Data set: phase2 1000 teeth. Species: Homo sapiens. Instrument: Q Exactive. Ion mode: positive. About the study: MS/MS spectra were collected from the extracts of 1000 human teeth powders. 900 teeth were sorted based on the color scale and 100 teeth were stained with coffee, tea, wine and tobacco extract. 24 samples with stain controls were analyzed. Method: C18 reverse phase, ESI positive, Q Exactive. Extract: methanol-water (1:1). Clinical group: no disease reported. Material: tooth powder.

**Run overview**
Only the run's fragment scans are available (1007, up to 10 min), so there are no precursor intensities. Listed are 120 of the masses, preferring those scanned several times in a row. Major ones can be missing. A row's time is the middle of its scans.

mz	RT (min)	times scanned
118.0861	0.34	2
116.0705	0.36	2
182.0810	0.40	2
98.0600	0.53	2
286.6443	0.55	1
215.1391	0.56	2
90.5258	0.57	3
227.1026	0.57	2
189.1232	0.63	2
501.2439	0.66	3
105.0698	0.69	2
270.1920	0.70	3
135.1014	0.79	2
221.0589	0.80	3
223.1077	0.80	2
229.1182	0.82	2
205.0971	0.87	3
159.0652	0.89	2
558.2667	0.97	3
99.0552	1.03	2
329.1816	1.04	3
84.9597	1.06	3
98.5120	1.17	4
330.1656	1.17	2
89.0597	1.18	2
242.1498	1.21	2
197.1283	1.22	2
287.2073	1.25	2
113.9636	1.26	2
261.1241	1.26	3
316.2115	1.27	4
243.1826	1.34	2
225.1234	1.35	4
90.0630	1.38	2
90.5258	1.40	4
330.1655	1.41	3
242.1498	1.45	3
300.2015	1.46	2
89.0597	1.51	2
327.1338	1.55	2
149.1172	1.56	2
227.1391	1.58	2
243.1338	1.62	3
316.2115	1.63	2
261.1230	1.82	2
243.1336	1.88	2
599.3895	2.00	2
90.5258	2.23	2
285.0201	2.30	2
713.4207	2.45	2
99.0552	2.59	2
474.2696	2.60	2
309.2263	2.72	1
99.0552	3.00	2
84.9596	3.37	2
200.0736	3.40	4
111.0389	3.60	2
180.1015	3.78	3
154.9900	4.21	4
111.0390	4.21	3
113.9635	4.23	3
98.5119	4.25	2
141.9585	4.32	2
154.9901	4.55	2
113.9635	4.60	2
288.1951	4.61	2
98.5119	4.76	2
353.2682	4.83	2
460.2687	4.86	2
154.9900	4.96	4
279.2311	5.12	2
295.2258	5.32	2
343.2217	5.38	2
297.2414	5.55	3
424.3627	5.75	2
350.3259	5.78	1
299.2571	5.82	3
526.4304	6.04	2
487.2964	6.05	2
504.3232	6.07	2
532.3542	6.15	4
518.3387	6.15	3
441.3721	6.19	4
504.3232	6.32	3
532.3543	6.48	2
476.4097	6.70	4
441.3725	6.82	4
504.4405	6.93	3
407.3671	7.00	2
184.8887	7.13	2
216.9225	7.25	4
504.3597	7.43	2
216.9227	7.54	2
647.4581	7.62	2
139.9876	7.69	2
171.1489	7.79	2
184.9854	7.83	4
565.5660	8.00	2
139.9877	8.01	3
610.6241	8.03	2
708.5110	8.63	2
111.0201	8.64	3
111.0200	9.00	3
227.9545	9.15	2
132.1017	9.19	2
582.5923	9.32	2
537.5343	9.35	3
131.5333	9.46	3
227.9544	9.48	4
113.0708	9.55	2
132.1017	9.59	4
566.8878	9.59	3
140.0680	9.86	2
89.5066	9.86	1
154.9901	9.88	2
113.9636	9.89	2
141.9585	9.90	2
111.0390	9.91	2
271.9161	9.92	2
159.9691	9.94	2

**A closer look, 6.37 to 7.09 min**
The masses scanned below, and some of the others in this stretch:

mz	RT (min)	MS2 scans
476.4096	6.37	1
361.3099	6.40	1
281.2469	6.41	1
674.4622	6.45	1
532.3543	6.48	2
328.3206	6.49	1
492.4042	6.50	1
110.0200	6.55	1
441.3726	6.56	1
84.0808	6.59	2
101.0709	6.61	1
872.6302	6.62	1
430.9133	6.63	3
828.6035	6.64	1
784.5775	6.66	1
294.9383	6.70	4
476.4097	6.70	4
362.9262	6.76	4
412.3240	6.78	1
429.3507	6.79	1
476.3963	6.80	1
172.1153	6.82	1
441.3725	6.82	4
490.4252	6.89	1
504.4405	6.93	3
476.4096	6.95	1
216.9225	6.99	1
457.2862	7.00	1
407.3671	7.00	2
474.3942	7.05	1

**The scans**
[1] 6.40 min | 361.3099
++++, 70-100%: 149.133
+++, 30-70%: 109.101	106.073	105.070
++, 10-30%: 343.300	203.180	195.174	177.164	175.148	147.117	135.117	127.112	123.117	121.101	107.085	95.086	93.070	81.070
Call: Ion formula C24H41O2+; adduct and structure open. Estimated probability 0.99.
Fragment ions:
- 343.300 C24H39O+
- 203.180 C15H23+
- 195.174 C13H23O+
- 177.164 C13H21+
- 175.148 C13H19+
- 149.133 C11H17+
- 147.117 C11H15+
- 135.117 C10H15+
- 127.112 C8H15O+
- 123.117 C9H15+
- 121.101 C9H13+
- 109.101 C8H13+
- 107.085 C8H11+
- 105.070 C8H9+
- 95.086 C7H11+
- 93.070 C7H9+
- 81.070 C6H9+

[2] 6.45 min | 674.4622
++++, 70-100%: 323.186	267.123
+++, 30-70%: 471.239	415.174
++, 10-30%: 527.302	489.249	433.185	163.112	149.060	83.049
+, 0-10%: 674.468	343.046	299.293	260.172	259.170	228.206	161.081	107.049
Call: [M+NH4]+ of C39H60O8, probably CC(C)(C)c1cc(CCC(=O)OCC(CO)(CO)COC(=O)CCc2cc(C(C)(C)C)c(O)c(C(C)(C)C)c2)cc(C(C)(C)C)c1O. Estimated probability 0.76. Class: Benzene and substituted derivatives.
Possible structures for C39H60O8 [M+NH4]+ (probability):
- CC(C)(C)c1cc(CCC(=O)OCC(CO)(CO)COC(=O)CCc2cc(C(C)(C)C)c(O)c(C(C)(C)C)c2)cc(C(C)(C)C)c1O (0.76)
- none of these (0.24)
Fragment ions:
- 674.468 C39H64NO8+ (precursor)
- 489.249 C27H37O8+
- 433.185 C23H29O8+
- 323.186 C18H27O5+
- 267.123 C14H19O5+
- 259.170 C17H23O2+
- 163.112 C11H15O+
- 161.081 C7H13O4+
- 149.060 C9H9O2+
- 107.049 C7H7O+ hydroxybenzyl
- 83.049 C5H7O+

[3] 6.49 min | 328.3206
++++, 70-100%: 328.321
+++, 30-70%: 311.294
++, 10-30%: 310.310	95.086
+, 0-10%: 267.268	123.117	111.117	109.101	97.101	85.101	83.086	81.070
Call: [M+H]+ of C20H41NO2; probably NAE 18:0, CCCCCCCCCCCCCCCCCC(=O)NCCO or a near isomer. Estimated probability 0.82. Class: Organonitrogen compounds.
Fragment ions:
- 328.321 C20H42NO2+ (precursor)
- 311.294 C20H39O2+
- 310.310 C20H40NO+
- 109.101 C8H13+
- 97.101 C7H13+
- 95.086 C7H11+
- 85.101 C6H13+
- 83.086 C6H11+
- 81.070 C6H9+

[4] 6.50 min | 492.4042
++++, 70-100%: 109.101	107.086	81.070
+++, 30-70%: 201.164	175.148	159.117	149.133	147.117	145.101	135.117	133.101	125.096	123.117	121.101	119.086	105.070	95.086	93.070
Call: C30H54NO4+; most likely C30H50O4 as [M+NH4]+. No structure assigned. Estimated probability 0.79. Class: Prenol lipids.
Possible structures for C30H50O4 [M+NH4]+ (probability):
- eichlerianic acid, C=C(C)C1CCC2(C)C(CCC3C(C4(C)CCC(C(C)(C)O)O4)CCC32C)C1(C)CCC(=O)O (0.18)
- CC(C)=CCCC(C)=CCCC(C)=CCCC=C(C)CC=CC1(C)CCC(C(C)(C)OO)OO1 (0.05)
- C=C(C)C(=O)CCC(C)(O)C1CCC2(C)C1C(O)CC1C3(C)CCC(O)C(C)(C)C3CCC12C (0.05)
- none of these (0.72)
Fragment ions:
- 201.164 C15H21+
- 175.148 C13H19+
- 159.117 C12H15+
- 149.133 C11H17+
- 147.117 C11H15+
- 145.101 C11H13+
- 135.117 C10H15+
- 133.101 C10H13+
- 125.096 C8H13O+
- 123.117 C9H15+
- 121.101 C9H13+
- 119.086 C9H11+
- 109.101 C8H13+
- 107.086 C8H11+
- 105.070 C8H9+
- 95.086 C7H11+
- 93.070 C7H9+
- 81.070 C6H9+

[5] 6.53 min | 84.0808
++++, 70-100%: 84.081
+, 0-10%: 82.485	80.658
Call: Ion formula probably C5H10N+. This scan alone may not settle the call.

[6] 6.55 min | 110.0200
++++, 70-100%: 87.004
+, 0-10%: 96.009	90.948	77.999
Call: Likely inorganic or metal-containing ion. Estimated probability 0.92.

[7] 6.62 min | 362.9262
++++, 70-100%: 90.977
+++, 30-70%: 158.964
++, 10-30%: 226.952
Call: Likely salt cluster ion. Estimated probability 0.80.

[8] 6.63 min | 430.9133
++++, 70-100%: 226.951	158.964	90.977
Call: Likely salt cluster ion. Estimated probability 0.84.

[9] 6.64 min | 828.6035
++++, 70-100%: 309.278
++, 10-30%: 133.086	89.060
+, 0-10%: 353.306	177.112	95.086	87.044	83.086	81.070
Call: Tentatively CCCCCCCCC=CCCCCCCCC(=O)OCCOCCOCCOCCOCCOCCOCCOCCOCCOCCOCCOCCO or a related isomer (C42H82O14, [M+NH4]+). Estimated probability 0.68.
Fragment ions:
- 309.278 C20H37O2+
- 133.086 C6H13O3+
- 89.060 C4H9O2+

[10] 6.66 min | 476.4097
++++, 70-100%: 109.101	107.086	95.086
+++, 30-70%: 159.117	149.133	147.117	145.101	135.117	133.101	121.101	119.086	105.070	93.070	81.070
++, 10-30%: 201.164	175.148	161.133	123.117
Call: C30H54NO3+; most likely C30H50O3 as [M+NH4]+. No structure assigned. Estimated probability 0.91.
Fragment ions:
- 201.164 C15H21+
- 175.148 C13H19+
- 161.133 C12H17+
- 159.117 C12H15+
- 149.133 C11H17+
- 147.117 C11H15+
- 145.101 C11H13+
- 135.117 C10H15+
- 133.101 C10H13+
- 123.117 C9H15+
- 121.101 C9H13+
- 119.086 C9H11+
- 109.101 C8H13+
- 107.086 C8H11+
- 105.070 C8H9+
- 95.086 C7H11+
- 93.070 C7H9+
- 81.070 C6H9+

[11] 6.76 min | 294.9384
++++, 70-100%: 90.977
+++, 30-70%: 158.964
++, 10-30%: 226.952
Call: Likely salt cluster ion. Estimated probability 0.80.

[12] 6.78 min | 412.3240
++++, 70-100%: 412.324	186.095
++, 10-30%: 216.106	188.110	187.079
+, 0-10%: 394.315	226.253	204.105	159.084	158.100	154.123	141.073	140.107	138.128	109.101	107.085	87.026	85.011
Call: Level 4: C24H46NO2S+.
Fragment ions:
- 412.324 C24H46NO2S+ (precursor)
- 216.106 C10H18NO2S+
- 204.105 C9H18NO2S+
- 188.110 C9H18NOS+
- 187.079 C9H15O2S+
- 186.095 C9H16NOS+
- 159.084 C8H15OS+
- 154.123 C9H16NO+
- 141.073 C8H13S+
- 109.101 C8H13+
- 87.026 C4H7S+

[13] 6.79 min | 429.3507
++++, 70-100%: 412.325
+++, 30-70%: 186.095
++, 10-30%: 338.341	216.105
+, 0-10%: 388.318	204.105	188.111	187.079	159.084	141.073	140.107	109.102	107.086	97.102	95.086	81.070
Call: Precursor loses NH3 to 412.325. Formula candidates: C24H49N2O2S+ 0.62. Top candidate: [M+H]+ of C24H48N2O2S. Assuming C24H49N2O2S+: assigned product ions: 412.325 C24H46NO2S+, 338.341 C22H44NO+, 216.105 C10H18NO2S+, 187.079 C9H15O2S+, 186.095 C9H16NOS+.

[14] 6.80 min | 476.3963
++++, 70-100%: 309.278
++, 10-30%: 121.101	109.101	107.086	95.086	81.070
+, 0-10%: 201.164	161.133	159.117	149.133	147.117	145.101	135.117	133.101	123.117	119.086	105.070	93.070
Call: Ion formula probably C26H54NO6+. This scan alone may not settle the call. Much of the strong signal is not assigned to this ion.

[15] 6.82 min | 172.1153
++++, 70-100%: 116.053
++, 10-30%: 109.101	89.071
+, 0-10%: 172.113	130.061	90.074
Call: C9H18NS+; most likely C9H17NS as [M+H]+. No structure assigned. Estimated probability 0.74.
Possible structures for C9H17NS [M+H]+ (probability):
- CC1=NC(CC(C)C)SC1C (0.09)
- CCC(C)CCCCN=C=S (in silico) (0.03)
- none of these (0.88)
Fragment ions:
- 116.053 C5H10NS+
- 109.101 C8H13+

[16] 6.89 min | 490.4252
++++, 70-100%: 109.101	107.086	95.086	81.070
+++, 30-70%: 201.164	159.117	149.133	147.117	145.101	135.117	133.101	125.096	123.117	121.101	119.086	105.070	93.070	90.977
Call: Ion formula C31H56NO3+; adduct and structure open. Estimated probability 1.00.
Fragment ions:
- 201.164 C15H21+
- 159.117 C12H15+
- 149.133 C11H17+
- 147.117 C11H15+
- 145.101 C11H13+
- 135.117 C10H15+
- 133.101 C10H13+
- 125.096 C8H13O+
- 123.117 C9H15+
- 121.101 C9H13+
- 119.086 C9H11+
- 109.101 C8H13+
- 107.086 C8H11+
- 105.070 C8H9+
- 95.086 C7H11+
- 93.070 C7H9+
- 81.070 C6H9+

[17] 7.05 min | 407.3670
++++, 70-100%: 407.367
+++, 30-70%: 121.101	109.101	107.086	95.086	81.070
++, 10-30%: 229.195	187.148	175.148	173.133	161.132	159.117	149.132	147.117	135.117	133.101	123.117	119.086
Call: Ion formula C30H47+; adduct and structure open. Estimated probability 0.97.
Fragment ions:
- 407.367 C30H47+ (precursor)
- 229.195 C17H25+
- 187.148 C14H19+
- 175.148 C13H19+
- 173.133 C13H17+
- 161.132 C12H17+
- 159.117 C12H15+
- 149.132 C11H17+
- 147.117 C11H15+
- 135.117 C10H15+
- 133.101 C10H13+
- 123.117 C9H15+
- 121.101 C9H13+
- 119.086 C9H11+
- 109.101 C8H13+
- 107.086 C8H11+
- 95.086 C7H11+
- 81.070 C6H9+

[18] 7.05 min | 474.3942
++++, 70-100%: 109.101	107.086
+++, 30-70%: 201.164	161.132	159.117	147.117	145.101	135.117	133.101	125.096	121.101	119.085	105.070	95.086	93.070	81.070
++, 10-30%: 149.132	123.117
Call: Ion formula C30H52NO3+; adduct and structure open. Estimated probability 1.00. Class: Prenol lipids.
Fragment ions:
- 201.164 C15H21+
- 161.132 C12H17+
- 159.117 C12H15+
- 149.132 C11H17+
- 147.117 C11H15+
- 145.101 C11H13+
- 135.117 C10H15+
- 133.101 C10H13+
- 125.096 C8H13O+
- 123.117 C9H15+
- 121.101 C9H13+
- 119.085 C9H11+
- 109.101 C8H13+
- 107.086 C8H11+
- 105.070 C8H9+
- 95.086 C7H11+
- 93.070 C7H9+
- 81.070 C6H9+

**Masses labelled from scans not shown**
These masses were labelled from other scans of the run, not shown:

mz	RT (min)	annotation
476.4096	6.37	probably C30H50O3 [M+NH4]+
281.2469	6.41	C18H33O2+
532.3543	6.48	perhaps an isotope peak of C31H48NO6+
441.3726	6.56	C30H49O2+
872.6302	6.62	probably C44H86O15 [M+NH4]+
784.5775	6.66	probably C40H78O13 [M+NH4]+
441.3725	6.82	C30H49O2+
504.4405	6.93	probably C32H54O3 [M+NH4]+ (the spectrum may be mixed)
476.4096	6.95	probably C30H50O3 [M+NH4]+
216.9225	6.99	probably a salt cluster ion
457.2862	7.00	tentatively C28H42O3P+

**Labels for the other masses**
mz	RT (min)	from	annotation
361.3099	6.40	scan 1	C24H41O2+
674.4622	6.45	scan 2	likely CC(C)(C)c1cc(CCC(=O)OCC(CO)(CO)COC(=O)CCc2cc(C(C)(C)C)c(O)c(C(C)(C)C)c2)cc(C(C)(C)C)c1O, C39H60O8 [M+NH4]+, usually a lab contaminant
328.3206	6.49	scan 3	likely NAE 18:0 or an isomer, C20H41NO2 [M+H]+
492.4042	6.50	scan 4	probably C30H50O4 [M+NH4]+
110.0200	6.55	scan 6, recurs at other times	probably an inorganic or metal-containing ion (perhaps background, or a peak's tail)
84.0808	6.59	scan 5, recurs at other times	tentatively C5H10N+ (perhaps background, or a peak's tail)
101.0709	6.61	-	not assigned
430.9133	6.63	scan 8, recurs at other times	probably a salt cluster ion (perhaps background, or a peak's tail)
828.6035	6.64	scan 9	tentatively CCCCCCCCC=CCCCCCCCC(=O)OCCOCCOCCOCCOCCOCCOCCOCCOCCOCCOCCOCCO or an isomer, C42H82O14 [M+NH4]+, usually a lab contaminant
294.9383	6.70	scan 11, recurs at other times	probably a salt cluster ion (perhaps background, or a peak's tail)
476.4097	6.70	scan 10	probably C30H50O3 [M+NH4]+
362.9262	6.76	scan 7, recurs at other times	probably a salt cluster ion (perhaps background, or a peak's tail)
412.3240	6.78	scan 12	C24H46NO2S+
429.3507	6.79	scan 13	not assigned
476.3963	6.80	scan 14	tentatively C26H54NO6+ (the spectrum may be mixed)
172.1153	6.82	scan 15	probably C9H17NS [M+H]+
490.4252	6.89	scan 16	C31H56NO3+
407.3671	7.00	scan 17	C30H47+
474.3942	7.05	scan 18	C30H52NO3+